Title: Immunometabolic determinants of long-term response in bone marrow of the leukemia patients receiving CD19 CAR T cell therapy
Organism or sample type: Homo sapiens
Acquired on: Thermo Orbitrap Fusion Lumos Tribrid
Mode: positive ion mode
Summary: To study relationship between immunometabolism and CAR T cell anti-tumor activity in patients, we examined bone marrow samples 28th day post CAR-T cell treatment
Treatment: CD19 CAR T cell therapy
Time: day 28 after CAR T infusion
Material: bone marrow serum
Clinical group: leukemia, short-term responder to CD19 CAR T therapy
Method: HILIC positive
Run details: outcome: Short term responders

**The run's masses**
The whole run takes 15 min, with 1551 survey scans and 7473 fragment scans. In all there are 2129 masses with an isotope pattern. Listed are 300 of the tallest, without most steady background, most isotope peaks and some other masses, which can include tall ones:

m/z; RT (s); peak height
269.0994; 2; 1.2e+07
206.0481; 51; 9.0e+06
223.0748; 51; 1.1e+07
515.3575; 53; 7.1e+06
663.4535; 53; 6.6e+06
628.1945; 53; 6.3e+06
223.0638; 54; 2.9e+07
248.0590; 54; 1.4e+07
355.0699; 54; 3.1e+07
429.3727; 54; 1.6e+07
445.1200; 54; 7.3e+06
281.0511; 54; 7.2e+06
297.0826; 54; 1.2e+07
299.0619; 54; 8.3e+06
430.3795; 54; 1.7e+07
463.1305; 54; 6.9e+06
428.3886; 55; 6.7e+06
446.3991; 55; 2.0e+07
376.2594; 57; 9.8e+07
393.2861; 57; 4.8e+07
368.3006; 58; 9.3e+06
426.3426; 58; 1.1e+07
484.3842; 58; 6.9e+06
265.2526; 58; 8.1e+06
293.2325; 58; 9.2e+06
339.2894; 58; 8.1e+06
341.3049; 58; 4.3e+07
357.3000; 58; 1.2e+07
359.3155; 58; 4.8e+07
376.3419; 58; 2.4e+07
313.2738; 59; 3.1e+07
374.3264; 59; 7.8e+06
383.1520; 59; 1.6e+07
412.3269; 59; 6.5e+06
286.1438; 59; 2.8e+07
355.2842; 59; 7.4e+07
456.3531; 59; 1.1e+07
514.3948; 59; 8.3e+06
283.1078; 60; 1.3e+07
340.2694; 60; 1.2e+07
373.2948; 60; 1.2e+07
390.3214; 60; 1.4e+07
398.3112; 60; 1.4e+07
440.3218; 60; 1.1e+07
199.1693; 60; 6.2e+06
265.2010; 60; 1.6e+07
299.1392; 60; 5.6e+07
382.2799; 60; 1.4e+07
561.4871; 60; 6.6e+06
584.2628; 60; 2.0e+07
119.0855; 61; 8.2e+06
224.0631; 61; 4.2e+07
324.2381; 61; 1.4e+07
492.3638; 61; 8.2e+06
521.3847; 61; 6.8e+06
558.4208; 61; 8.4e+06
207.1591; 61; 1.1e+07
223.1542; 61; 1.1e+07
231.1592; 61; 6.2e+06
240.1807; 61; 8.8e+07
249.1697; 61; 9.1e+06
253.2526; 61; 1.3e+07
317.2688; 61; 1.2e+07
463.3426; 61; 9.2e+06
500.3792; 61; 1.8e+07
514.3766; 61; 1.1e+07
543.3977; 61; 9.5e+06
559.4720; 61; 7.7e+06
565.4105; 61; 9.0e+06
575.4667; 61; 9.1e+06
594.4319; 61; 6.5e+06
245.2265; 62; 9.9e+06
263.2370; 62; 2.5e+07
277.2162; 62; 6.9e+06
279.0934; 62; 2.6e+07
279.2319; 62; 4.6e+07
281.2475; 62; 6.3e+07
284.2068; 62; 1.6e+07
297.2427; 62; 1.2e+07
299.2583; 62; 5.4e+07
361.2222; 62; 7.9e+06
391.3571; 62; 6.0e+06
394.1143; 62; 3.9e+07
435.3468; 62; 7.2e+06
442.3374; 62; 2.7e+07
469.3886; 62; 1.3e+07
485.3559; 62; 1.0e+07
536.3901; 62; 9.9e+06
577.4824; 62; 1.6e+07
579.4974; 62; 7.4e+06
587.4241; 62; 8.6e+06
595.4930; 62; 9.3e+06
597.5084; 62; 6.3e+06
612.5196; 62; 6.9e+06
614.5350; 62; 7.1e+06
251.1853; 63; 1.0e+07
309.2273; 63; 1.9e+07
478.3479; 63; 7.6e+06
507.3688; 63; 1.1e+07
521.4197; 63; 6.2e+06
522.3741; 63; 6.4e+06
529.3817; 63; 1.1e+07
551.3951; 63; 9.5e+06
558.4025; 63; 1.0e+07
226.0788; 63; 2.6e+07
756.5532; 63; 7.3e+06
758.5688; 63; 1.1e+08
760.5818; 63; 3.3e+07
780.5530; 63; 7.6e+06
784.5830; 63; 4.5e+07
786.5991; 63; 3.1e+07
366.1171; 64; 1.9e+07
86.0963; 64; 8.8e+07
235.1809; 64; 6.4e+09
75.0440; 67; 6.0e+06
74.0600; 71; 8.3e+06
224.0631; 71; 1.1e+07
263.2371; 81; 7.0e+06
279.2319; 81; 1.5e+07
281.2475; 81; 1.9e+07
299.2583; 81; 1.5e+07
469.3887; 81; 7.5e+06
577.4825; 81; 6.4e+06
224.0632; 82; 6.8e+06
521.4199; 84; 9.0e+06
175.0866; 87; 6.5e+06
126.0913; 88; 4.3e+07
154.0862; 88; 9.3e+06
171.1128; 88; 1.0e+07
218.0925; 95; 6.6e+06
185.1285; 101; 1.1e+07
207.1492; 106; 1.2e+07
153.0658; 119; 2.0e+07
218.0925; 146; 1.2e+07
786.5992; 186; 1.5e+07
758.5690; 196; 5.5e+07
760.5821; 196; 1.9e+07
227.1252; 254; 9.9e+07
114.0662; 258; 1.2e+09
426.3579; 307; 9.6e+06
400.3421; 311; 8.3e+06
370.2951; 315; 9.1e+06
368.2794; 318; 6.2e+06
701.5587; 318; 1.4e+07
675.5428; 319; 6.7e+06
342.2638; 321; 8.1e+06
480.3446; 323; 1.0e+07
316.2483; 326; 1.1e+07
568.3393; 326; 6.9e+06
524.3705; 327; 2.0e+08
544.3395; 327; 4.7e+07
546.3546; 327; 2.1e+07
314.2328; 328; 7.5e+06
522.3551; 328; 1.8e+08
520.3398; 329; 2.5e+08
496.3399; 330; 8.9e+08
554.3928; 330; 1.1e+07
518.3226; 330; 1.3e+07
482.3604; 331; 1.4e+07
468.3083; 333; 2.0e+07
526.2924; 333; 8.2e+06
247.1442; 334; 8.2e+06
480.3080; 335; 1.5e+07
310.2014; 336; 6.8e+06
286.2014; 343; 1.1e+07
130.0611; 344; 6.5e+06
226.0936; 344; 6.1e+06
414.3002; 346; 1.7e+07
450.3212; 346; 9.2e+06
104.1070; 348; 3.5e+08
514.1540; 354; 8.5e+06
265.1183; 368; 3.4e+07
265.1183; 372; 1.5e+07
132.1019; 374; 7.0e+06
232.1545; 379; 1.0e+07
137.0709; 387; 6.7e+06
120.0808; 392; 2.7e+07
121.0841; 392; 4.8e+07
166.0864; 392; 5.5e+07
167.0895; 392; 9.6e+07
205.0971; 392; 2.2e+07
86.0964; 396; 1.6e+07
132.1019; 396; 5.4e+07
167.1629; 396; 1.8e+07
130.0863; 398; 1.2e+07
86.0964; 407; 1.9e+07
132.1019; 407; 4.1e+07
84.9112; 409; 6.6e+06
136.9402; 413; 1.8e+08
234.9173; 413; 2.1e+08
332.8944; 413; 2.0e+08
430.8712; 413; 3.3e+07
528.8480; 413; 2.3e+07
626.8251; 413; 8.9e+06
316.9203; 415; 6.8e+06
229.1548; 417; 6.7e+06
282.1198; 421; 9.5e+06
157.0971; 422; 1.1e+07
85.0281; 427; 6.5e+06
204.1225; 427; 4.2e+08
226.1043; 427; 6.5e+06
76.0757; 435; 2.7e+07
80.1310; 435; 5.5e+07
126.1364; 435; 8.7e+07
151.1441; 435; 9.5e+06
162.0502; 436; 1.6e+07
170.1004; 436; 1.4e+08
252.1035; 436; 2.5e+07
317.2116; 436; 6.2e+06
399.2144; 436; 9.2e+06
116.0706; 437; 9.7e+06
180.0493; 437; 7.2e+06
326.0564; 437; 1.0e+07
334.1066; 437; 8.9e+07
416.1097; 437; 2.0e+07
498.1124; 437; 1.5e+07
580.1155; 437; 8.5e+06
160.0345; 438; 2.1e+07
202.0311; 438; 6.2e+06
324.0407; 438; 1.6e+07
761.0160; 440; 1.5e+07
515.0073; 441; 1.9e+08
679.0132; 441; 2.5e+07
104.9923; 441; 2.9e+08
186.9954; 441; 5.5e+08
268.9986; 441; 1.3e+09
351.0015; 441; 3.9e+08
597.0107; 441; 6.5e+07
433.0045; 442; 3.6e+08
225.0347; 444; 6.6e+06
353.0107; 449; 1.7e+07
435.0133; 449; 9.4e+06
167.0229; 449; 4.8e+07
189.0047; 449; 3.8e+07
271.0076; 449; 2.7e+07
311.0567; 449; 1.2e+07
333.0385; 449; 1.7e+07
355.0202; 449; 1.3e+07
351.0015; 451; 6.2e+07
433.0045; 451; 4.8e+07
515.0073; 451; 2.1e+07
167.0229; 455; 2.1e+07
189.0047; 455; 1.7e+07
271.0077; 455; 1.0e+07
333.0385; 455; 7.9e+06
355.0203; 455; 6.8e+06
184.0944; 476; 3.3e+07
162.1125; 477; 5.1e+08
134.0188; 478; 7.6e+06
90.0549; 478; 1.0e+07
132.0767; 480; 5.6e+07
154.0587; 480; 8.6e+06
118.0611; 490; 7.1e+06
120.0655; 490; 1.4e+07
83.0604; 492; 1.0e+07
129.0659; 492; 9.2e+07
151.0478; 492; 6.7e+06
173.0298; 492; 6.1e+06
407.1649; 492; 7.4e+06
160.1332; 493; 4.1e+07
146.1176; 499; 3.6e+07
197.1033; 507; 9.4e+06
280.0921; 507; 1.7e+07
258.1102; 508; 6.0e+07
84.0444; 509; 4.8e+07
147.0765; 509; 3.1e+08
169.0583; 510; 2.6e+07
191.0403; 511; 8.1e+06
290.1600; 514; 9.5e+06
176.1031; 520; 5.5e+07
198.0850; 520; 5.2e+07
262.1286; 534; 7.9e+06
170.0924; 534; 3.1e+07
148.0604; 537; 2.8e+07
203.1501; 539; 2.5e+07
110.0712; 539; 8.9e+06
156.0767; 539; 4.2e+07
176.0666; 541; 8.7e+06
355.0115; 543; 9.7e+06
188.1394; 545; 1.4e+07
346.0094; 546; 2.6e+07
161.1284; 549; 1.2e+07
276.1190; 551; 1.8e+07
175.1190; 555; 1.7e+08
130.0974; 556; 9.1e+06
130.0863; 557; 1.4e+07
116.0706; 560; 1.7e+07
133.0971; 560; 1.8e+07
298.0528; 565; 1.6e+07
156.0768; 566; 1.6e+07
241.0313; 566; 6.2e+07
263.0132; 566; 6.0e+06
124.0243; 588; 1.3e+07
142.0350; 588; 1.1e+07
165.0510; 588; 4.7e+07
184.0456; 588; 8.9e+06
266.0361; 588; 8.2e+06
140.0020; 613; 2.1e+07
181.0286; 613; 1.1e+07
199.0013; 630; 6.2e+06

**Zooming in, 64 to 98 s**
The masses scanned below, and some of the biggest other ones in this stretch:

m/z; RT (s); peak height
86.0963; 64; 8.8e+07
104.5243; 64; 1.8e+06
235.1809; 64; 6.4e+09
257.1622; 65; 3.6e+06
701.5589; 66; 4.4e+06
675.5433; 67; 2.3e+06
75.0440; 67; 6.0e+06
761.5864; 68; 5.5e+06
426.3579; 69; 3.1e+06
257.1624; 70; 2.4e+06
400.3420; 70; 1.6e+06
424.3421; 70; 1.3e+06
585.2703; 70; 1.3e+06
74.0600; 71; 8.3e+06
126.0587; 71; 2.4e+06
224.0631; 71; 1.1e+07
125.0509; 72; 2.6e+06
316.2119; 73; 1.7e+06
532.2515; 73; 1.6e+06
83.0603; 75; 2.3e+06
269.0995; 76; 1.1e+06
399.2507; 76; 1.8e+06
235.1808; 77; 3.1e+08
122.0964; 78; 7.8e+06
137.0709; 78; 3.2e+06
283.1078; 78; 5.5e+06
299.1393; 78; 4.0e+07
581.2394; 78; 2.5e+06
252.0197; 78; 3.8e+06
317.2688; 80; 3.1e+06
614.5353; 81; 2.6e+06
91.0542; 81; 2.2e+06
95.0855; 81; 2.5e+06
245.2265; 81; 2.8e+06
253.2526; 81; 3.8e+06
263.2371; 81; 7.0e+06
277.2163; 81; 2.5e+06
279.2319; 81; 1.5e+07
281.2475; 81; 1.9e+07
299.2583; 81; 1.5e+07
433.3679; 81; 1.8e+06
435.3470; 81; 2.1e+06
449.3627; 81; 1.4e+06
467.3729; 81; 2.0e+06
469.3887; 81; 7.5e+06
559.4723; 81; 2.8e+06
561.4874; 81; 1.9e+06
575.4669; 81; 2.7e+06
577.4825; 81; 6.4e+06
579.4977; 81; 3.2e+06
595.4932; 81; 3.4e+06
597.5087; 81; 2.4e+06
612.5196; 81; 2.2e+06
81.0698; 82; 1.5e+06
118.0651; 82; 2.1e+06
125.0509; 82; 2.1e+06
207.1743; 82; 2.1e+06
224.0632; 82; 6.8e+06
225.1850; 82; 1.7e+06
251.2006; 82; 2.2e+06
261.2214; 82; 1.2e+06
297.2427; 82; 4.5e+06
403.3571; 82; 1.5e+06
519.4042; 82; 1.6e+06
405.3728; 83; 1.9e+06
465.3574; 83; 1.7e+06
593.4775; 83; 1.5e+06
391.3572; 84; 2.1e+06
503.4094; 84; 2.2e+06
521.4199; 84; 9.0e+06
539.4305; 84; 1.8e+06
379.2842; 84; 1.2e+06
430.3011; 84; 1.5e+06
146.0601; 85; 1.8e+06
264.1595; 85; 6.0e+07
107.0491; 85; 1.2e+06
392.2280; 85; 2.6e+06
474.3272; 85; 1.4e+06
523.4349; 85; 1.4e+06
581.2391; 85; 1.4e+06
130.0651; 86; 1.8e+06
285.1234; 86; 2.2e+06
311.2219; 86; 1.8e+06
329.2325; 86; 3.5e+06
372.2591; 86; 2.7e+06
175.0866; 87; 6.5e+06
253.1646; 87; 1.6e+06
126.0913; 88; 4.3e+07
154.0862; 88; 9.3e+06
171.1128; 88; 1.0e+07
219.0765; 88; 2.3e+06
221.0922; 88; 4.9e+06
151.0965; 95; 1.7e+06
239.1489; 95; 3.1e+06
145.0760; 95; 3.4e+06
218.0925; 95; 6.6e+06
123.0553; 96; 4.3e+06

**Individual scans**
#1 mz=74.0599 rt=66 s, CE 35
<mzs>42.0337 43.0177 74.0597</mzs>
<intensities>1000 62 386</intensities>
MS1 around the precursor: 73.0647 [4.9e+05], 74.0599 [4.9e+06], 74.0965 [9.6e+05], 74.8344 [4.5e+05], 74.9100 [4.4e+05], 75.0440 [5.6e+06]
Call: Tentative composition C3H8NO+.
Assigned peaks:
- 74.0597 precursor
- 43.0177 C2H3O+ (loss of CH5N)
- 42.0337 C2H4N+ (loss of CH4O)
Candidates for C3H7NO [M+H]+, with the chance of each:
- Dimethylformamide, CN(C)C=O: 11%
- other: 89%

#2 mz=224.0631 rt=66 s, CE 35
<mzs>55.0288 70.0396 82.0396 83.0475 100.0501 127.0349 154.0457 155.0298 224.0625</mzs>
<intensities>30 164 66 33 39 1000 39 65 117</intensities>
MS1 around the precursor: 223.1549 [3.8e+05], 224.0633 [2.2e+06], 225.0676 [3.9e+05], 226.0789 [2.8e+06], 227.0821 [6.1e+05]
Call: [M+H]+ of C10H7F2N3O; a weak lead is 1-(2,4-difluorophenyl)-2-(1,2,4-triazol-1-yl)ethanone, O=C(Cn1cncn1)c1ccc(F)cc1F or something close to it. Class: Organooxygen compounds.
Assigned peaks:
- 224.0625 precursor
- 155.0298 C8H5F2O+ (loss of C2H3N3)
- 127.0349 C7H5F2+ (loss of C3H3N3O)
- 82.0396 C3H4N3+ (loss of C7H4F2O)
Candidates for C10H7F2N3O [M+H]+, with the chance of each:
- 1-(2,4-difluorophenyl)-2-(1,2,4-triazol-1-yl)ethanone, O=C(Cn1cncn1)c1ccc(F)cc1F: 31%
- 1-(2,5-difluorophenyl)-2-(1,2,4-triazol-1-yl)ethanone, O=C(Cn1cncn1)c1cc(F)ccc1F: 10%
- other: 59%

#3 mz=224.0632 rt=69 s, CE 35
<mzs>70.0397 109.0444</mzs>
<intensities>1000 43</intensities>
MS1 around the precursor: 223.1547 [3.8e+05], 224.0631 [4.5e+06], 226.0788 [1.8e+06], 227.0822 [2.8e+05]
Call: Likely formula C10H7F2N3O ([M+H]+, ion C10H8F2N3O+). This scan alone may not settle the call.
Assigned peaks:
- 109.0444 C7H6F+ (loss of C3H2FN3O)
Candidates for C10H7F2N3O [M+H]+, with the chance of each:
- 1-(2,4-difluorophenyl)-2-(1,2,4-triazol-1-yl)ethanone, O=C(Cn1cncn1)c1ccc(F)cc1F: 42%
- 1-(2,5-difluorophenyl)-2-(1,2,4-triazol-1-yl)ethanone, O=C(Cn1cncn1)c1cc(F)ccc1F: 9%
- other: 49%

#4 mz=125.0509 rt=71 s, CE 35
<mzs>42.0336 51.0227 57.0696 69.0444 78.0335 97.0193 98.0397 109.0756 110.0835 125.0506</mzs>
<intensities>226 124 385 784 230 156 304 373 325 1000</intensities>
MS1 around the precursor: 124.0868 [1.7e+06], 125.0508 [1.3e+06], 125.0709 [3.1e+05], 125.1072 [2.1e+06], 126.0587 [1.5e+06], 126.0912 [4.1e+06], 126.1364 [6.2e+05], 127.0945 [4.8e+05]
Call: Neutral losses: HCN to 98.0397. The spectrum may be mixed.

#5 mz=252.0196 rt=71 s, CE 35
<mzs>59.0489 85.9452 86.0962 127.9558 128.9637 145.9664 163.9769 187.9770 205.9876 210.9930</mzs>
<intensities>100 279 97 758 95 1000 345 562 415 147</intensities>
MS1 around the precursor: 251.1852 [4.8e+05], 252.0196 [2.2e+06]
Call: Likely inorganic or metal-containing ion.

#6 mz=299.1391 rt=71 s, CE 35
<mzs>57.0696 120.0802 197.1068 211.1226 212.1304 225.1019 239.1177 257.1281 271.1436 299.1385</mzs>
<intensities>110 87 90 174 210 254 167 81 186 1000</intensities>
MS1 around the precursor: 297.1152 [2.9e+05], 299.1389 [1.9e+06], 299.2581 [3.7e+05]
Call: Likely formula C17H18N2O3 ([M+H]+, ion C17H19N2O3+).
Assigned peaks:
- 299.1385 precursor
- 271.1436 C16H19N2O2+ (loss of CO)
- 257.1281 C15H17N2O2+ (loss of C2H2O)
- 239.1177 C15H15N2O+ (loss of C2H4O2)
- 225.1019 C14H13N2O+ (loss of C3H6O2)
- 212.1304 C14H16N2+•
- 211.1226 C14H15N2+ (loss of C3H4O3)
- 197.1068 C13H13N2+ (loss of C4H6O3)
- 120.0802 C8H10N+ (loss of C9H9NO3)
- 57.0696 C4H9+

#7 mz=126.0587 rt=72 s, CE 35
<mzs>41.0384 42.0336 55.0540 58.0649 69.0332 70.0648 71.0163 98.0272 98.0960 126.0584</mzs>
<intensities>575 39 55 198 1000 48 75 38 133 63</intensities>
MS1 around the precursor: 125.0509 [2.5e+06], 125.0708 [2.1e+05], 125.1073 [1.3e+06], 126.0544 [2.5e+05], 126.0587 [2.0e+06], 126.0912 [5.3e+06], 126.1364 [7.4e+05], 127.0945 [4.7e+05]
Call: Not annotated. The spectrum may be mixed.

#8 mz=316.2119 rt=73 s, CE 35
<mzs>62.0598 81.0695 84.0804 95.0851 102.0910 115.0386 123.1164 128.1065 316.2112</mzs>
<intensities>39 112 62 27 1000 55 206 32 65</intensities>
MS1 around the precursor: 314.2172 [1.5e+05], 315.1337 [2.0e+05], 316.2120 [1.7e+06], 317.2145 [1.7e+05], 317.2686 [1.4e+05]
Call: Likely formula C16H29NO5 ([M+H]+, ion C16H30NO5+).
Assigned peaks:
- 316.2112 precursor
- 123.1164 C9H15+ (loss of C7H15NO5)
- 115.0386 C5H7O3+
- 102.0910 C5H12NO+
- 84.0804 C5H10N+
- 81.0695 C6H9+
Candidates for C16H29NO5 [M+H]+, with the chance of each:
- COC(=O)CCC(=O)OCCN1C(C)(C)CC(O)CC1(C)C: 6%
- CC1(C)CC(OC(=O)CCCC(=O)O)CC(C)(C)N1CCO (in silico): 3%
- COC(=O)CCC(=O)OC1CC(C)(C)N(CCO)C(C)(C)C1 (in silico): 3%
- other: 88%

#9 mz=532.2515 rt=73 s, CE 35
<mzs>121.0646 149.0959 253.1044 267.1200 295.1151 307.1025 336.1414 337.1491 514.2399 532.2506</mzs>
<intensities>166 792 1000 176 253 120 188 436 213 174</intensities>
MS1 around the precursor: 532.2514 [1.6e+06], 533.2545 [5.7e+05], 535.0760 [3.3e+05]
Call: Neutral losses: H2O to 514.2399. Fragments with one fitting formula: 149.0959 C10H13O+, 121.0646 C8H9O+.

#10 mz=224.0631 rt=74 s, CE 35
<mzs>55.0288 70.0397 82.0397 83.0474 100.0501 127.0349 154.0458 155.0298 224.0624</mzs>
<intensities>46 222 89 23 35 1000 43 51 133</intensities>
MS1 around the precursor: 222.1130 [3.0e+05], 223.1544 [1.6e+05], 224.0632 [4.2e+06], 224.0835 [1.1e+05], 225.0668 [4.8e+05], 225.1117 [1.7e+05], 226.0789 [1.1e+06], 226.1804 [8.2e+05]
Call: [M+H]+ of C10H7F2N3O; a weak lead is 1-(2,4-difluorophenyl)-2-(1,2,4-triazol-1-yl)ethanone, O=C(Cn1cncn1)c1ccc(F)cc1F or something close to it.
Assigned peaks:
- 224.0624 precursor
- 155.0298 C8H5F2O+ (loss of C2H3N3)
- 154.0458 C8H6F2N+ (loss of C2H2N2O)
- 127.0349 C7H5F2+ (loss of C3H3N3O)
- 82.0397 C3H4N3+ (loss of C7H4F2O)
- 55.0288 C2H3N2+ (loss of C8H5F2NO)
Candidates for C10H7F2N3O [M+H]+, with the chance of each:
- 1-(2,4-difluorophenyl)-2-(1,2,4-triazol-1-yl)ethanone, O=C(Cn1cncn1)c1ccc(F)cc1F: 31%
- 1-(2,5-difluorophenyl)-2-(1,2,4-triazol-1-yl)ethanone, O=C(Cn1cncn1)c1cc(F)ccc1F: 10%
- other: 59%

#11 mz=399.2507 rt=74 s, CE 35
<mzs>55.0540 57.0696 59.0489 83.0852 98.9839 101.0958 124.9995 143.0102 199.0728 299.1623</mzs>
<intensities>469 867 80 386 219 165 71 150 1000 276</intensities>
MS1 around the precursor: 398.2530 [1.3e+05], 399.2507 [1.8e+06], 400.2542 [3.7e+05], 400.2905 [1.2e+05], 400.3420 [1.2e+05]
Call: [M+H]+ of C18H39O7P; best candidate, uncertain: Tri(butoxyethyl)phosphate, CCCCOCCOP(=O)(OCCOCCCC)OCCOCCCC.
Assigned peaks:
- 199.0728 C6H16O5P+
- 143.0102 C2H8O5P+
- 124.9995 C2H6O4P+
- 101.0958 C6H13O+
- 98.9839 H4O4P+
- 83.0852 C6H11+
- 59.0489 C3H7O+
- 57.0696 C4H9+
- 55.0540 C4H7+
Candidates for C18H39O7P [M+H]+, with the chance of each:
- Tri(butoxyethyl)phosphate, CCCCOCCOP(=O)(OCCOCCCC)OCCOCCCC: 54%
- other: 46%

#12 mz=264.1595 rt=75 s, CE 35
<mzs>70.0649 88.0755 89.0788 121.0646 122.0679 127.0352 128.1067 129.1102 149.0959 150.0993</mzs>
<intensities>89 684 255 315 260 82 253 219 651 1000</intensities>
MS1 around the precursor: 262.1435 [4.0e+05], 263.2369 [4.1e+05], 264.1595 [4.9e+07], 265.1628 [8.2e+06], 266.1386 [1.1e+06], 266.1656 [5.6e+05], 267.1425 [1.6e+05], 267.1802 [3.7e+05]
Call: Likely formula C15H21NO3 ([M+H]+, ion C15H22NO3+).
Assigned peaks:
- 149.0959 C10H13O+ (loss of C5H9NO2)
- 128.1067 C7H14NO+ (loss of C8H8O2)
- 121.0646 C8H9O+ (loss of C7H13NO2)
- 88.0755 C4H10NO+ (loss of C11H12O2)
- 70.0649 C4H8N+ (loss of C11H14O3)
Candidates for C15H21NO3 [M+H]+, with the chance of each:
- 1-(4-methoxyphenyl)-2-methyl-2-morpholin-4-ylpropan-1-one, COc1ccc(C(=O)C(C)(C)N2CCOCC2)cc1: 27%
- 1-(3-methoxyphenyl)-2-methyl-2-morpholin-4-ylpropan-1-one, COc1cccc(C(=O)C(C)(C)N2CCOCC2)c1: 5%
- 2-(4-methoxyphenyl)-2-methyl-1-morpholin-4-ylpropan-1-one, COc1ccc(C(C)(C)C(=O)N2CCOCC2)cc1: 4%
- other: 64%

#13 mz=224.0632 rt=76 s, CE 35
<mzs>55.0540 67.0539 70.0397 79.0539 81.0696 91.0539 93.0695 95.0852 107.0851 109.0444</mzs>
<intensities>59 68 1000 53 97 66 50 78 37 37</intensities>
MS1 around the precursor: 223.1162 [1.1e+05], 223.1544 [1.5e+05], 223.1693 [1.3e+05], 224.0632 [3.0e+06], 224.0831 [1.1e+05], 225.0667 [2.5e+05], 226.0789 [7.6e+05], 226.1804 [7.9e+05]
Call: Likely formula C10H7F2N3O ([M+H]+, ion C10H8F2N3O+). This scan alone may not settle the call.
Assigned peaks:
- 91.0539 C7H7+ (loss of C3HF2N3O)
- 79.0539 C6H7+ (loss of C4HF2N3O)
- 67.0539 C5H7+ (loss of C5HF2N3O)
- 55.0540 C4H7+ (loss of C6HF2N3O)
Candidates for C10H7F2N3O [M+H]+, with the chance of each:
- 1-(2,4-difluorophenyl)-2-(1,2,4-triazol-1-yl)ethanone, O=C(Cn1cncn1)c1ccc(F)cc1F: 42%
- 1-(2,5-difluorophenyl)-2-(1,2,4-triazol-1-yl)ethanone, O=C(Cn1cncn1)c1cc(F)ccc1F: 9%
- other: 49%

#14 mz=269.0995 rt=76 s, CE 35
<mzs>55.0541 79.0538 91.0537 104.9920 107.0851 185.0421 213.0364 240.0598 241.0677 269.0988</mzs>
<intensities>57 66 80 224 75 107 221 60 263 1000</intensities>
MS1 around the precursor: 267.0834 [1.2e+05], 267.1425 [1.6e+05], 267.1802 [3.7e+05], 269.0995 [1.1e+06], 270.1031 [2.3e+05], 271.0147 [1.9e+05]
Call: [M+H]+ of C17H16OS; probably 2,4-Diethyl-thioxanthen-9-one, CCc1cc(CC)c2sc3ccccc3c(=O)c2c1 or a near isomer.
Assigned peaks:
- 269.0988 precursor
- 241.0677 C15H13OS+ (loss of C2H4)
- 240.0598 C15H12OS+•
- 213.0364 C13H9OS+ (loss of C4H8)
- 185.0421 C12H9S+ (loss of C5H8O)
- 107.0851 C8H11+ (loss of C9H6OS)
- 91.0537 C7H7+ (loss of C10H10OS)
- 79.0538 C6H7+ (loss of C11H10OS)
- 55.0541 C4H7+
Candidates for C17H16OS [M+H]+, with the chance of each:
- 2,4-Diethyl-thioxanthen-9-one, CCc1cc(CC)c2sc3ccccc3c(=O)c2c1: 40%
- 1,2-diethylthioxanthen-9-one, CCc1ccc2sc3ccccc3c(=O)c2c1CC: 5%
- 2,7-diethylthioxanthen-9-one, CCc1ccc2sc3ccc(CC)cc3c(=O)c2c1: 3%
- 1,4-diethylthioxanthen-9-one, CCc1ccc(CC)c2c(=O)c3ccccc3sc12: 3%
- other: 49%

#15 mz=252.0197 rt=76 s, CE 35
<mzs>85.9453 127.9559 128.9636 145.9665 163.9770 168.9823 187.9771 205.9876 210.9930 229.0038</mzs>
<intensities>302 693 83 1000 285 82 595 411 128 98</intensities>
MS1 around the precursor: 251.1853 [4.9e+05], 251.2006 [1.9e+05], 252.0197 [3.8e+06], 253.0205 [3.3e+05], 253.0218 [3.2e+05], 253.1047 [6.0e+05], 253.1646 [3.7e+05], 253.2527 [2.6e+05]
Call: Likely inorganic or metal-containing ion.

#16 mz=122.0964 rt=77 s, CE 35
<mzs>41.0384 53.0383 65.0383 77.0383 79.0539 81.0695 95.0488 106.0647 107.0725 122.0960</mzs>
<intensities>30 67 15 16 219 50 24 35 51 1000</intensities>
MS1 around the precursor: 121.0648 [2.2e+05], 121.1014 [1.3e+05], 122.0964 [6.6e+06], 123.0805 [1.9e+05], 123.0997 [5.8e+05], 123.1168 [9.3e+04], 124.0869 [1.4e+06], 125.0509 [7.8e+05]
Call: Likely formula C8H11N ([M+H]+, ion C8H12N+).
Assigned peaks:
- 122.0960 precursor
- 107.0725 C7H9N+•
- 106.0647 C7H8N+ (loss of CH4)
- 81.0695 C6H9+ (loss of C2H3N)
- 79.0539 C6H7+ (loss of C2H5N)
- 77.0383 C6H5+ (loss of C2H7N)
- 65.0383 C5H5+ (loss of C3H7N)
- 53.0383 C4H5+ (loss of C4H7N)
- 41.0384 C3H5+ (loss of C5H7N)
Candidates for C8H11N [M+H]+, with the chance of each:
- 2,4,6-Trimethylpyridine, Cc1cc(C)nc(C)c1: 30%
- 2,3,6-trimethylpyridine, Cc1ccc(C)c(C)n1: 6%
- other: 64%

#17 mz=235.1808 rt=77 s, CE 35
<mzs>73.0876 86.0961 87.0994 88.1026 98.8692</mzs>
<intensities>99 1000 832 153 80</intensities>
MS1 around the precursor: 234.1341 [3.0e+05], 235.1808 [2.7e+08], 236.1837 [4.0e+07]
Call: Likely formula C14H22N2O ([M+H]+, ion C14H23N2O+).
Assigned peaks:
- 86.0961 C5H12N+ (loss of C9H11NO)

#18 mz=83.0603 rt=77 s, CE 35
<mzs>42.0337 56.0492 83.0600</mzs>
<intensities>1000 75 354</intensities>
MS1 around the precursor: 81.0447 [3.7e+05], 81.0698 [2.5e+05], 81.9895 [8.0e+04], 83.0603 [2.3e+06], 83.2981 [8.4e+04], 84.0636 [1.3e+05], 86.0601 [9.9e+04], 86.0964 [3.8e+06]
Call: Ion formula C4H7N2+; adduct and structure open.
Assigned peaks:
- 83.0600 precursor
- 56.0492 C3H6N+ (loss of HCN)
- 42.0337 C2H4N+ (loss of C2H3N)

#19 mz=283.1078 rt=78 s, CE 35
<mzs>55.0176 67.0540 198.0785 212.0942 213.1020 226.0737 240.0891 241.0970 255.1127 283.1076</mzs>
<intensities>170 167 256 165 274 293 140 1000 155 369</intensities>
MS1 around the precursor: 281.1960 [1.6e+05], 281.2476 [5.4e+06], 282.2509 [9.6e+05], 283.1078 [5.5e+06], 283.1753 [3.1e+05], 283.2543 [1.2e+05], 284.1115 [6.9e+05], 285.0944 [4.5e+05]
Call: Ion formula C16H15N2O3+; adduct and structure open.
Assigned peaks:
- 283.1076 precursor
- 255.1127 C15H15N2O2+ (loss of CO)
- 241.0970 C14H13N2O2+ (loss of C2H2O)
- 240.0891 C14H12N2O2+•
- 226.0737 C13H10N2O2+•
- 213.1020 C13H13N2O+ (loss of C3H2O2)
- 212.0942 C13H12N2O+•
- 198.0785 C12H10N2O+•
- 67.0540 C5H7+
- 55.0176 C3H3O+

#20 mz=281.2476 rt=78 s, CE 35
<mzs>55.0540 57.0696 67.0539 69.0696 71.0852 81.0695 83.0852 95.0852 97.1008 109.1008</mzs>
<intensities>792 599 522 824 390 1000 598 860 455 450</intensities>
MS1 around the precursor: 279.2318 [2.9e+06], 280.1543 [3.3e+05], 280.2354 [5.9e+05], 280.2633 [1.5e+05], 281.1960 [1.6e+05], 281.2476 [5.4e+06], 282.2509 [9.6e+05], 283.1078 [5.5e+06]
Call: [M+H]+ of FA 18:2, C18H32O2; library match, given at the level the spectrum supports. Double-bond position and branching are not determined.
Assigned peaks:
- 109.1008 C8H13+ (loss of C10H20O2)
- 97.1008 C7H13+ (loss of C11H20O2)
- 95.0852 C7H11+ (loss of C11H22O2)
- 83.0852 C6H11+ (loss of C12H22O2)
- 81.0695 C6H9+
- 71.0852 C5H11+
- 69.0696 C5H9+
- 67.0539 C5H7+
- 57.0696 C4H9+
- 55.0540 C4H7+

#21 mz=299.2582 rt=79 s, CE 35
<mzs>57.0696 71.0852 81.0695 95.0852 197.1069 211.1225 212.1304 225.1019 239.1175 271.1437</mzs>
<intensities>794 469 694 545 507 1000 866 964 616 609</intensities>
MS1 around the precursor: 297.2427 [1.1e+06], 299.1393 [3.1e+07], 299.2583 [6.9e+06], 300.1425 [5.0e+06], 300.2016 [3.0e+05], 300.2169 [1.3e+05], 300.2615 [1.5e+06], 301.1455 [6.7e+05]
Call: Fragments with one fitting formula: 95.0852 C7H11+, 81.0695 C6H9+, 71.0852 C5H11+, 57.0696 C4H9+. The spectrum may be mixed.

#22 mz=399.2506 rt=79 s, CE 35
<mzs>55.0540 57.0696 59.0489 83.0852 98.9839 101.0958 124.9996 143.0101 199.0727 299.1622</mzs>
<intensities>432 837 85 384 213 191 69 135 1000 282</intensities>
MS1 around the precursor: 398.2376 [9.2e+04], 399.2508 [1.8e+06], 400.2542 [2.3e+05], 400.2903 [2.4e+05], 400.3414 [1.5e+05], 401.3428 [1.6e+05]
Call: [M+H]+ of C18H39O7P; best candidate, uncertain: Tri(butoxyethyl)phosphate, CCCCOCCOP(=O)(OCCOCCCC)OCCOCCCC.
Assigned peaks:
- 199.0727 C6H16O5P+
- 143.0101 C2H8O5P+
- 124.9996 C2H6O4P+
- 101.0958 C6H13O+
- 98.9839 H4O4P+
- 83.0852 C6H11+
- 59.0489 C3H7O+
- 57.0696 C4H9+
- 55.0540 C4H7+
Candidates for C18H39O7P [M+H]+, with the chance of each:
- Tri(butoxyethyl)phosphate, CCCCOCCOP(=O)(OCCOCCCC)OCCOCCCC: 54%
- other: 46%

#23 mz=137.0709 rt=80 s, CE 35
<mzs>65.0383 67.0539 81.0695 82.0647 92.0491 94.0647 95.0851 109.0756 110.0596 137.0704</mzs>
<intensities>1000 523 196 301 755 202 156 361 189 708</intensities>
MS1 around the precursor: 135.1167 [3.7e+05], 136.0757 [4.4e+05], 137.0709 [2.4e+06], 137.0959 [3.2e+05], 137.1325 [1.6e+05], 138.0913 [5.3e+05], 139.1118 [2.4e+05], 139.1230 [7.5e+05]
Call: Ion formula C7H9N2O+; adduct and structure open.
Assigned peaks:
- 137.0704 precursor
- 110.0596 C6H8NO+ (loss of HCN)
- 109.0756 C6H9N2+ (loss of CO)
- 94.0647 C6H8N+ (loss of HNCO)
- 92.0491 C6H6N+ (loss of CH3NO)
- 82.0647 C5H8N+ (loss of C2HNO)
- 81.0695 C6H9+ (loss of CN2O)
- 67.0539 C5H7+ (loss of C2H2N2O)
- 65.0383 C5H5+ (loss of C2H4N2O)

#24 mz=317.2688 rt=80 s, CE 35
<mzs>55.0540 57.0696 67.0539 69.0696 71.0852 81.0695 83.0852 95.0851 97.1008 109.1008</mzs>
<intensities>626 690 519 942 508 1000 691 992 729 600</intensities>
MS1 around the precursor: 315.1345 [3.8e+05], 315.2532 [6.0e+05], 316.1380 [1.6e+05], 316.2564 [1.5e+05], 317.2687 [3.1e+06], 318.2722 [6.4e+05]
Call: [M+H]+ of C18H36O4. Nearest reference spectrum 9,10-Dihydroxystearic acid, CCCCCCCCC(O)C(O)CCCCCCCC(=O)O; the fit is partial, so an isomer is as likely. Chain, branch and double-bond positions are not determined.
Assigned peaks:
- 109.1008 C8H13+
- 97.1008 C7H13+
- 95.0851 C7H11+
- 83.0852 C6H11+
- 81.0695 C6H9+
- 71.0852 C5H11+
- 69.0696 C5H9+
- 67.0539 C5H7+
- 57.0696 C4H9+
- 55.0540 C4H7+

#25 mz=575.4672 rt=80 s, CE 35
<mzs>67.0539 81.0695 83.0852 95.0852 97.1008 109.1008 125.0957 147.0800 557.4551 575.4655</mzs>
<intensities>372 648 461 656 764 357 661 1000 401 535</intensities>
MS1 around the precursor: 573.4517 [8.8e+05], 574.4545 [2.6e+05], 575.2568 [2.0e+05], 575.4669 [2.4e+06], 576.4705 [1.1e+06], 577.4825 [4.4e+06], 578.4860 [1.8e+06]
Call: Tentative composition C36H63O5+.
Assigned peaks:
- 575.4655 precursor
- 557.4551 C36H61O4+ (loss of H2O)
- 147.0800 C10H11O+
- 125.0957 C8H13O+
- 109.1008 C8H13+
- 97.1008 C7H13+
- 95.0852 C7H11+
- 83.0852 C6H11+
- 81.0695 C6H9+
- 67.0539 C5H7+

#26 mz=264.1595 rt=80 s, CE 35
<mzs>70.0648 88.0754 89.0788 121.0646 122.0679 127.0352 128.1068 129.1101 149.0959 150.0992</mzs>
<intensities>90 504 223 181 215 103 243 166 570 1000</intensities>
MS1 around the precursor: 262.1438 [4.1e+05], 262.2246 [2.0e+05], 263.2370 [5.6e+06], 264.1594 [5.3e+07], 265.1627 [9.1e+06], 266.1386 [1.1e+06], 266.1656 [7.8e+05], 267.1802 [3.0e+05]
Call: Likely formula C15H21NO3 ([M+H]+, ion C15H22NO3+). Some main peaks are unassigned, so the spectrum may be mixed.

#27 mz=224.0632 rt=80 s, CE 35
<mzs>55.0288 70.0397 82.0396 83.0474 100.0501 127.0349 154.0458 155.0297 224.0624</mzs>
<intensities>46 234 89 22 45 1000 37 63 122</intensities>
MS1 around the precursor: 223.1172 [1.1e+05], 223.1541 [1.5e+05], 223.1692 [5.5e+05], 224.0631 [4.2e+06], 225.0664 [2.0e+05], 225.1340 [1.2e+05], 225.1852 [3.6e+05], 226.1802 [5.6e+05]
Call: [M+H]+ of C10H7F2N3O; a weak lead is 1-(2,4-difluorophenyl)-2-(1,2,4-triazol-1-yl)ethanone, O=C(Cn1cncn1)c1ccc(F)cc1F or something close to it.
Assigned peaks:
- 224.0624 precursor
- 155.0297 C8H5F2O+ (loss of C2H3N3)
- 127.0349 C7H5F2+ (loss of C3H3N3O)
- 100.0501 C3H6N3O+ (loss of C7H2F2)
- 82.0396 C3H4N3+ (loss of C7H4F2O)
- 55.0288 C2H3N2+ (loss of C8H5F2NO)
Candidates for C10H7F2N3O [M+H]+, with the chance of each:
- 1-(2,4-difluorophenyl)-2-(1,2,4-triazol-1-yl)ethanone, O=C(Cn1cncn1)c1ccc(F)cc1F: 31%
- 1-(2,5-difluorophenyl)-2-(1,2,4-triazol-1-yl)ethanone, O=C(Cn1cncn1)c1cc(F)ccc1F: 10%
- other: 59%

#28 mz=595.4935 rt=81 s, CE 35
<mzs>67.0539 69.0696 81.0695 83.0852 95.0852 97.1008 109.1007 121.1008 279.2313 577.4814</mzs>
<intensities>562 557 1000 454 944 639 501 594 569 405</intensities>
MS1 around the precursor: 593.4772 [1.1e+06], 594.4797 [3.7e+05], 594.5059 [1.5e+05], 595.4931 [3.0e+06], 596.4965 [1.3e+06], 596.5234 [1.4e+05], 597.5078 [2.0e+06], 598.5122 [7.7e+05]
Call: Likely formula C36H66O6 ([M+H]+, ion C36H67O6+).
Assigned peaks:
- 577.4814 C36H65O5+ (loss of H2O)
- 279.2313 C18H31O2+
- 121.1008 C9H13+
- 109.1007 C8H13+
- 97.1008 C7H13+
- 95.0852 C7H11+
- 83.0852 C6H11+
- 81.0695 C6H9+
- 69.0696 C5H9+
- 67.0539 C5H7+

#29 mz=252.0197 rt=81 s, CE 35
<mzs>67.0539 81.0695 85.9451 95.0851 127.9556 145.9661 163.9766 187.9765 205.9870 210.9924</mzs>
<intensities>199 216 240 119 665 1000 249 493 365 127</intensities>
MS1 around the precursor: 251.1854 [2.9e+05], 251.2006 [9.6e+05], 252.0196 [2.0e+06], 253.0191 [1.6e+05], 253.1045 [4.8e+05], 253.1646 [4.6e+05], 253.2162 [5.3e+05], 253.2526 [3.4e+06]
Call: Likely inorganic or metal-containing ion. This scan alone may not settle the call.

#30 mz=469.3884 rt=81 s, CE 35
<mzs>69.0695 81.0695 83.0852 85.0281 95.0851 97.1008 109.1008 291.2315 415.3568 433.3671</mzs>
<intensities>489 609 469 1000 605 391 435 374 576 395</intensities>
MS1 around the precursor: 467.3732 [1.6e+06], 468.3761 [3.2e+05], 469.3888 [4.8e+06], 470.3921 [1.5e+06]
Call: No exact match. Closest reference: MG 24:1 ([M+H]+ 441.3938), shifted by +27.9949 (+CO). That gives C28H52O5 ([M+H]+). The formula is firmer than the structure.
Assigned peaks:
- 109.1008 C8H13+
- 97.1008 C7H13+
- 95.0851 C7H11+
- 85.0281 C4H5O2+
- 83.0852 C6H11+
- 81.0695 C6H9+
- 69.0695 C5H9+

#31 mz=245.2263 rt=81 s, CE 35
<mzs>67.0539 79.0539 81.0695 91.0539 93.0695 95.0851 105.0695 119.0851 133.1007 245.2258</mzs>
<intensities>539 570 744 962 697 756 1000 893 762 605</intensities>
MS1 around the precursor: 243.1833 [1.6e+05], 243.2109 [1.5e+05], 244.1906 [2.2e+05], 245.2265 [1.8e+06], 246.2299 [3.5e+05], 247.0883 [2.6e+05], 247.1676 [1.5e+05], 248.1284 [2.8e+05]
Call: Comes out with scan 20, and the two masses fit one molecule, C18H32O2, as [M+H]+ there and [M+H-2H2O]+ here. The ion is then C18H29+.
Assigned peaks:
- 245.2258 precursor
- 133.1007 C10H13+ (loss of C8H16)
- 119.0851 C9H11+ (loss of C9H18)
- 105.0695 C8H9+ (loss of C10H20)
- 95.0851 C7H11+ (loss of C11H18)
- 93.0695 C7H9+ (loss of C11H20)
- 91.0539 C7H7+ (loss of C11H22)
- 81.0695 C6H9+ (loss of C12H20)
- 79.0539 C6H7+ (loss of C12H22)
- 67.0539 C5H7+ (loss of C13H22)

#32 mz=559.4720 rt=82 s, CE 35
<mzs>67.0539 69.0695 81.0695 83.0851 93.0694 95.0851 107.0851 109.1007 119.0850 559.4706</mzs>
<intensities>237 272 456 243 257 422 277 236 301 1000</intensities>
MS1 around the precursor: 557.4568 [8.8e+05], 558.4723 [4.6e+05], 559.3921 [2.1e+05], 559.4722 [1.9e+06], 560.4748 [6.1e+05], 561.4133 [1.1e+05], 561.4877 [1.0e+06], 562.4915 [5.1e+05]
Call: Comes out with scan 28, and the two masses fit one molecule, C36H66O6, as [M+H]+ there and [M+H-2H2O]+ here. That would make the ion C36H63O4+.
Assigned peaks:
- 559.4706 precursor
- 119.0850 C9H11+
- 109.1007 C8H13+
- 107.0851 C8H11+
- 95.0851 C7H11+
- 93.0694 C7H9+
- 83.0851 C6H11+
- 81.0695 C6H9+
- 69.0695 C5H9+
- 67.0539 C5H7+

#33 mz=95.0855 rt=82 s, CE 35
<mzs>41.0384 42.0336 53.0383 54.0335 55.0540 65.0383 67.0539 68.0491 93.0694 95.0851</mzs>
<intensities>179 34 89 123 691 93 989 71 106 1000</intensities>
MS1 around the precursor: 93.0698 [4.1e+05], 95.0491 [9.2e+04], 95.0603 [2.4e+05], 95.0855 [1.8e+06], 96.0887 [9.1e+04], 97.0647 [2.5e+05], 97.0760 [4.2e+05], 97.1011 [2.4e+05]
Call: Elutes with scan 20, which has this ion among its fragments, so it may be a piece formed before the scan. Going by this scan only: Ion formula C7H11+; adduct and structure open.
Assigned peaks:
- 95.0851 precursor
- 67.0539 C5H7+ (loss of C2H4)
- 65.0383 C5H5+ (loss of C2H6)
- 55.0540 C4H7+ (loss of C3H4)
- 53.0383 C4H5+ (loss of C3H6)
- 41.0384 C3H5+ (loss of C4H6)

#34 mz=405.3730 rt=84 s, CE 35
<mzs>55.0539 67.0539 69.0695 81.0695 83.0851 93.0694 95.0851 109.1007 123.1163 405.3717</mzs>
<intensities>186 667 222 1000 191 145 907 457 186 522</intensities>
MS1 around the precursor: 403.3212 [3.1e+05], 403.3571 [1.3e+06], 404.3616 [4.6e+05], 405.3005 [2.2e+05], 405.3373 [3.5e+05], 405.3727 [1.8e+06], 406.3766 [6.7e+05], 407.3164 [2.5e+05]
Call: Ion formula C27H49O2+; adduct and structure open.
Assigned peaks:
- 405.3717 precursor
- 123.1163 C9H15+
- 109.1007 C8H13+
- 95.0851 C7H11+
- 93.0694 C7H9+
- 83.0851 C6H11+
- 81.0695 C6H9+
- 69.0695 C5H9+
- 67.0539 C5H7+
- 55.0539 C4H7+

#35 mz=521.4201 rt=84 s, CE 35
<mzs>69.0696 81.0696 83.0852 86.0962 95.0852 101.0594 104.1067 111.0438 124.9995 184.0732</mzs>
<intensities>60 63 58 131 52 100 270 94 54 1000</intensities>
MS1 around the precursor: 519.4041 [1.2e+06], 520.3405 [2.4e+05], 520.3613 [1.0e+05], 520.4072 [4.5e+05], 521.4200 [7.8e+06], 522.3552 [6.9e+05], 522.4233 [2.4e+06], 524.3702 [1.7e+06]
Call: Fragments with one fitting formula: 111.0438 C6H7O2+, 104.1067 C5H14NO+, 101.0594 C5H9O2+, 95.0852 C7H11+, 86.0962 C5H12N+, 83.0852 C6H11+, 81.0696 C6H9+, 69.0696 C5H9+. Often a marker: 104.1067 (choline); isomers are possible.

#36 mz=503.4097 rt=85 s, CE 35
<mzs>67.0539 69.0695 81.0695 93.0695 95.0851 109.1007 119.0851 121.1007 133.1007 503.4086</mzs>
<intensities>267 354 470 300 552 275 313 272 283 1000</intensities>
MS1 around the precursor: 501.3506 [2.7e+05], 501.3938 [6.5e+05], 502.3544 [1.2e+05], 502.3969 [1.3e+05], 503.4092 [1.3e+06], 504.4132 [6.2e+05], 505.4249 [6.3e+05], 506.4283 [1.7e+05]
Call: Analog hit: Panaxatriol | CC1(C)CCCC(C)(C2CCC3(C)C2C(O)CC2C4(C)CCC(O)C(C)(C)C4C(O)CC23C)O1 | [M+H-H2O]+ | delta +44.0262 | +C2H4O. That gives C32H55O4+. The scaffold is a hypothesis.
Assigned peaks:
- 503.4086 precursor
- 133.1007 C10H13+
- 121.1007 C9H13+
- 119.0851 C9H11+
- 109.1007 C8H13+
- 95.0851 C7H11+
- 93.0695 C7H9+
- 81.0695 C6H9+
- 69.0695 C5H9+
- 67.0539 C5H7+

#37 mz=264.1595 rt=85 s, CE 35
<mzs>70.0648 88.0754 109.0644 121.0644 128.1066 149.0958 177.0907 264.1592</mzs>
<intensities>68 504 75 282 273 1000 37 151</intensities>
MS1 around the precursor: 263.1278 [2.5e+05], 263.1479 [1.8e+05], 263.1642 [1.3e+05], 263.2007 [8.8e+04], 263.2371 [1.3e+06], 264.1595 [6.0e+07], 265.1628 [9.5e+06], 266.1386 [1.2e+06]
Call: Ion formula C15H22NO3+; adduct and structure open.
Assigned peaks:
- 264.1592 precursor
- 149.0958 C10H13O+ (loss of C5H9NO2)
- 128.1066 C7H14NO+ (loss of C8H8O2)
- 121.0644 C8H9O+ (loss of C7H13NO2)
- 109.0644 C7H9O+ (loss of C8H13NO2)
- 88.0754 C4H10NO+ (loss of C11H12O2)
- 70.0648 C4H8N+ (loss of C11H14O3)

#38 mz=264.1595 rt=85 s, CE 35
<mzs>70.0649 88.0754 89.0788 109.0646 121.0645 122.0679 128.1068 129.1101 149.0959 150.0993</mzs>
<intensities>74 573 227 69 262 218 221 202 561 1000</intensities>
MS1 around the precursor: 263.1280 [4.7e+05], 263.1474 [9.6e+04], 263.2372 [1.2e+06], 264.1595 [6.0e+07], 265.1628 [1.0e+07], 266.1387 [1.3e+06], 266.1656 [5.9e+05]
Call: Likely formula C15H21NO3 ([M+H]+, ion C15H22NO3+). Some main peaks are unassigned, so the spectrum may be mixed.

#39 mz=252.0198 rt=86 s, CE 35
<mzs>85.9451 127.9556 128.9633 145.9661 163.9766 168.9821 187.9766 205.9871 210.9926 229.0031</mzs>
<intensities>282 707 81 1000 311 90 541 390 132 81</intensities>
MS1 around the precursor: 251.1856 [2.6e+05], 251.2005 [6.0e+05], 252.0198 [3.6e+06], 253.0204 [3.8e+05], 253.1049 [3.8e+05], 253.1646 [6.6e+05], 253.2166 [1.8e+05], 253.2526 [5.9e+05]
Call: Likely inorganic or metal-containing ion.

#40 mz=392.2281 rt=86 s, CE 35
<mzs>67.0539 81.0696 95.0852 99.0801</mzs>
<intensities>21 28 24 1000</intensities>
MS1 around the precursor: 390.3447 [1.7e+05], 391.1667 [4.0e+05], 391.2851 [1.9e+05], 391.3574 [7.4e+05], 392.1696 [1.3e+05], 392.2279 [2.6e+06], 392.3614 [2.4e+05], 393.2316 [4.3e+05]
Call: Formula C18H30O8 ([M+NH4]+), rings plus double bonds: 4. No structure assigned.
Assigned peaks:
- 99.0801 C6H11O+

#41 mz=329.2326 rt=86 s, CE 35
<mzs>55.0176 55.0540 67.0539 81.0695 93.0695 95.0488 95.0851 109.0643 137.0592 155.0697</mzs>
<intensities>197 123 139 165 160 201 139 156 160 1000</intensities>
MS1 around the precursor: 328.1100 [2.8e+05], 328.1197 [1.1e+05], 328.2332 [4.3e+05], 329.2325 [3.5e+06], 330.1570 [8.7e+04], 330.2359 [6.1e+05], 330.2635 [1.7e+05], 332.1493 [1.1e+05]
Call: Ion formula C18H33O5+; adduct and structure open.
Assigned peaks:
- 155.0697 C8H11O3+ (loss of C10H22O2)
- 137.0592 C8H9O2+
- 109.0643 C7H9O+
- 95.0851 C7H11+
- 95.0488 C6H7O+
- 93.0695 C7H9+
- 81.0695 C6H9+
- 67.0539 C5H7+
- 55.0540 C4H7+
- 55.0176 C3H3O+

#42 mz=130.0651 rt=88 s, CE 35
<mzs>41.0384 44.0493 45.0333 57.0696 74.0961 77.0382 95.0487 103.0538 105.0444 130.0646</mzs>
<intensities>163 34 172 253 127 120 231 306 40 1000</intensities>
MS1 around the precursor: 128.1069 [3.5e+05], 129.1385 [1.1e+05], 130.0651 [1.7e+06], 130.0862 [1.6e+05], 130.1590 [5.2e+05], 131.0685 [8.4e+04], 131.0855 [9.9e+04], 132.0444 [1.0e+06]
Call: Ion formula C9H8N+; adduct and structure open.

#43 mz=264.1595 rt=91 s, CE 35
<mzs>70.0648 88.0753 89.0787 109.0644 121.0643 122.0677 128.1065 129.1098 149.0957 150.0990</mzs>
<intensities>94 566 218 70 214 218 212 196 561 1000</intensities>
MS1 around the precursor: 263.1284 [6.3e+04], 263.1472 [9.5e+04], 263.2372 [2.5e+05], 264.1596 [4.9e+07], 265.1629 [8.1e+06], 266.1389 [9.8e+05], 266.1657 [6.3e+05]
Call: Likely formula C15H21NO3 ([M+H]+, ion C15H22NO3+). Some main peaks are unassigned, so the spectrum may be mixed.

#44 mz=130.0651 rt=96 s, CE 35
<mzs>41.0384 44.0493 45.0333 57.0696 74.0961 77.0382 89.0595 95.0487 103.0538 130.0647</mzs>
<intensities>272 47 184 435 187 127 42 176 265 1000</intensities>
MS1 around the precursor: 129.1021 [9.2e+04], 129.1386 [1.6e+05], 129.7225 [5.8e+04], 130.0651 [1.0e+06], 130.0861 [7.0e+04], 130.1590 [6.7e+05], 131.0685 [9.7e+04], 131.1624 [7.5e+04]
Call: Ion formula C9H8N+; adduct and structure open.

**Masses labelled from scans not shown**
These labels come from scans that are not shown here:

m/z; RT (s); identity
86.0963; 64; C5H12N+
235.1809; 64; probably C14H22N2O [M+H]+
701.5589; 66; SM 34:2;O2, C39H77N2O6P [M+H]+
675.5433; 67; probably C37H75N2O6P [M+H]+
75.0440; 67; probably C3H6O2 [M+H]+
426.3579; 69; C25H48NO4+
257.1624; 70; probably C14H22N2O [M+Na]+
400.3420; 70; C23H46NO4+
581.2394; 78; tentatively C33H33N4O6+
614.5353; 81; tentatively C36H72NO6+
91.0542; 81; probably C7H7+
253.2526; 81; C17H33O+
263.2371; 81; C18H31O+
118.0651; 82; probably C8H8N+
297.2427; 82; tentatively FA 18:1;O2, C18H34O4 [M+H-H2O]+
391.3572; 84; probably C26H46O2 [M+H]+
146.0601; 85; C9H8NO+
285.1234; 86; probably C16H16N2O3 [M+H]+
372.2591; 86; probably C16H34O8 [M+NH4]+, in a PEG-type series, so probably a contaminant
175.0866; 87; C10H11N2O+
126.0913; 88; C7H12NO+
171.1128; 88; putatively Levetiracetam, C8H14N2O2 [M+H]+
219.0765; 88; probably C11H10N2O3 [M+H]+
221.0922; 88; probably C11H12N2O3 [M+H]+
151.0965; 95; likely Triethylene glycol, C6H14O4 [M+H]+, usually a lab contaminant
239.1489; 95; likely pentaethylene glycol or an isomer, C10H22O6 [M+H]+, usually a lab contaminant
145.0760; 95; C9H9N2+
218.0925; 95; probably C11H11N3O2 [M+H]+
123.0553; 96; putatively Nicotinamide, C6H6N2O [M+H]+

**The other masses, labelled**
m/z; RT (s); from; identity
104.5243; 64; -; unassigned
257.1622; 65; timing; probably [M+Na]+ of the molecule that gives 235.1809 (C14H22N2O)
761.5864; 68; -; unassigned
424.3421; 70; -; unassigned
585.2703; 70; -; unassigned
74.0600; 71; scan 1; tentatively C3H8NO+
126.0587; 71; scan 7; unassigned
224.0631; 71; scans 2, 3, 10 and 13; tentatively 1-(2,4-difluorophenyl)-2-(1,2,4-triazol-1-yl)ethanone or an isomer, C10H7F2N3O [M+H]+
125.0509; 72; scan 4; unassigned
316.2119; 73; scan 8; probably C16H29NO5 [M+H]+
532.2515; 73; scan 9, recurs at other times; unassigned (perhaps background, or a peak's tail)
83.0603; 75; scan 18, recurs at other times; C4H7N2+ (perhaps background, or a peak's tail)
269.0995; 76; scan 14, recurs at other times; likely 2,4-Diethyl-thioxanthen-9-one or an isomer, C17H16OS [M+H]+, usually a lab contaminant (perhaps background, or a peak's tail)
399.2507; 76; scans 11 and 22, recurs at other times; tentatively Tri(butoxyethyl)phosphate, C18H39O7P [M+H]+, usually a lab contaminant (perhaps background, or a peak's tail)
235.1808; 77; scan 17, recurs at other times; probably C14H22N2O [M+H]+ (perhaps background, or a peak's tail)
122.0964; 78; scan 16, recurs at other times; probably C8H11N [M+H]+ (perhaps background, or a peak's tail)
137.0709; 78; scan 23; C7H9N2O+
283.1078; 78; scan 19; C16H15N2O3+
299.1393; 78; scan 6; probably C17H18N2O3 [M+H]+
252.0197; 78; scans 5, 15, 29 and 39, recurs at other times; probably an inorganic or metal-containing ion (perhaps background, or a peak's tail)
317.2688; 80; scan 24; tentatively 9,10-Dihydroxystearic acid or an isomer, C18H36O4 [M+H]+
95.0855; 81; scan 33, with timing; C7H11+, probably an in-source fragment of the molecule that gives 281.2475 (putatively FA 18:2)
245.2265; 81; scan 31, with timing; probably [M+H-2H2O]+ of the molecule that gives 281.2475 (putatively FA 18:2)
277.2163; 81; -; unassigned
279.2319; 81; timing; probably [M+H-2H2O]+ of the molecule that gives 297.2427 (tentatively FA 18:1;O2)
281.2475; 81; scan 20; putatively FA 18:2, C18H32O2 [M+H]+
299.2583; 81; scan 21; unassigned
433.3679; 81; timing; probably [M+H-2H2O]+ of the molecule that gives 469.3887 (C28H52O5)
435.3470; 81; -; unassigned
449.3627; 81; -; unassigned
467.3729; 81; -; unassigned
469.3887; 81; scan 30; probably C28H52O5 [M+H]+
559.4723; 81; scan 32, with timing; probably [M+H-2H2O]+ of the molecule that gives 595.4932 (C36H66O6)
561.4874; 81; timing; probably [2M+H]+ of the molecule that gives 281.2475 (putatively FA 18:2)
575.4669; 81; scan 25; tentatively C36H63O5+
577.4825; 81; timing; probably [M+H-H2O]+ of the molecule that gives 595.4932 (C36H66O6)
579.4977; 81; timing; probably [M+H-H2O]+ of the molecule that gives 614.5353 (tentatively C36H68O6)
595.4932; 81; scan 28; probably C36H66O6 [M+H]+
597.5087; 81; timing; probably [M+H]+ of the molecule that gives 614.5353 (tentatively C36H68O6)
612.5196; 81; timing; probably [M+NH4]+ of the molecule that gives 595.4932 (C36H66O6)
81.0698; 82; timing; probably an in-source fragment of the molecule that gives 281.2475 (putatively FA 18:2)
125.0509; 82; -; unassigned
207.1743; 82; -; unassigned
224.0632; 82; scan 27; tentatively 1-(2,4-difluorophenyl)-2-(1,2,4-triazol-1-yl)ethanone or an isomer, C10H7F2N3O [M+H]+
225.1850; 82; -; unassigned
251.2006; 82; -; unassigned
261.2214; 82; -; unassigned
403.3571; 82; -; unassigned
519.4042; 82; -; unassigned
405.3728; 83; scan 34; C27H49O2+
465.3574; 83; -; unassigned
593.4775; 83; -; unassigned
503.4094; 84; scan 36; C32H55O4+
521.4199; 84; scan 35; unassigned
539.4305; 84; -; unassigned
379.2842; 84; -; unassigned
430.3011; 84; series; probably an ethoxylated polymer, in a series 44.026 Da apart in neutral mass
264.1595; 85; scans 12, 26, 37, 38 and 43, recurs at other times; probably C15H21NO3 [M+H]+ (perhaps background, or a peak's tail)
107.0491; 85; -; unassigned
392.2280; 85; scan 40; probably C18H30O8 [M+NH4]+
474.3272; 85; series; probably an ethoxylated polymer, in a series 44.026 Da apart in neutral mass
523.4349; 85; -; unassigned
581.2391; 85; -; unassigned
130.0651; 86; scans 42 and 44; probably C9H8N+
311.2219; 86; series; probably an ethoxylated polymer, in a series 44.026 Da apart in neutral mass
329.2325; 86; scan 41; C18H33O5+
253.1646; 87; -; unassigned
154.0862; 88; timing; probably [M+H-NH3]+ of the molecule that gives 171.1128 (putatively Levetiracetam)

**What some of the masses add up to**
- At 64 s, 2 masses probably come from one molecule, C14H22N2O: 235.1809 [M+H]+ and 257.1622 [M+Na]+.
- At 81 s, 3 masses probably come from one molecule, C36H68O6: 614.5353 [M+NH4]+, 597.5087 [M+H]+ and 579.4977 [M+H-H2O]+.
- At 81 s, 5 masses probably come from one molecule, putatively FA 18:2 (C18H32O2): 281.2475 [M+H]+, 245.2265 [M+H-2H2O]+, 561.4874 [2M+H]+, 81.0698 fragment and 95.0855 fragment.
- At 81 s, 2 masses probably come from one molecule, C28H52O5: 469.3887 [M+H]+ and 433.3679 [M+H-2H2O]+.
- At 81 s, 4 masses probably come from one molecule, C36H66O6: 595.4932 [M+H]+, 612.5196 [M+NH4]+, 577.4825 [M+H-H2O]+ and 559.4723 [M+H-2H2O]+.
- At 82 s, 2 masses probably come from one molecule, tentatively FA 18:1;O2 (C18H34O4): 297.2427 [M+H-H2O]+ and 279.2319 [M+H-2H2O]+.
- At 88 s, 2 masses probably come from one molecule, putatively Levetiracetam (C8H14N2O2): 171.1128 [M+H]+ and 154.0862 [M+H-NH3]+.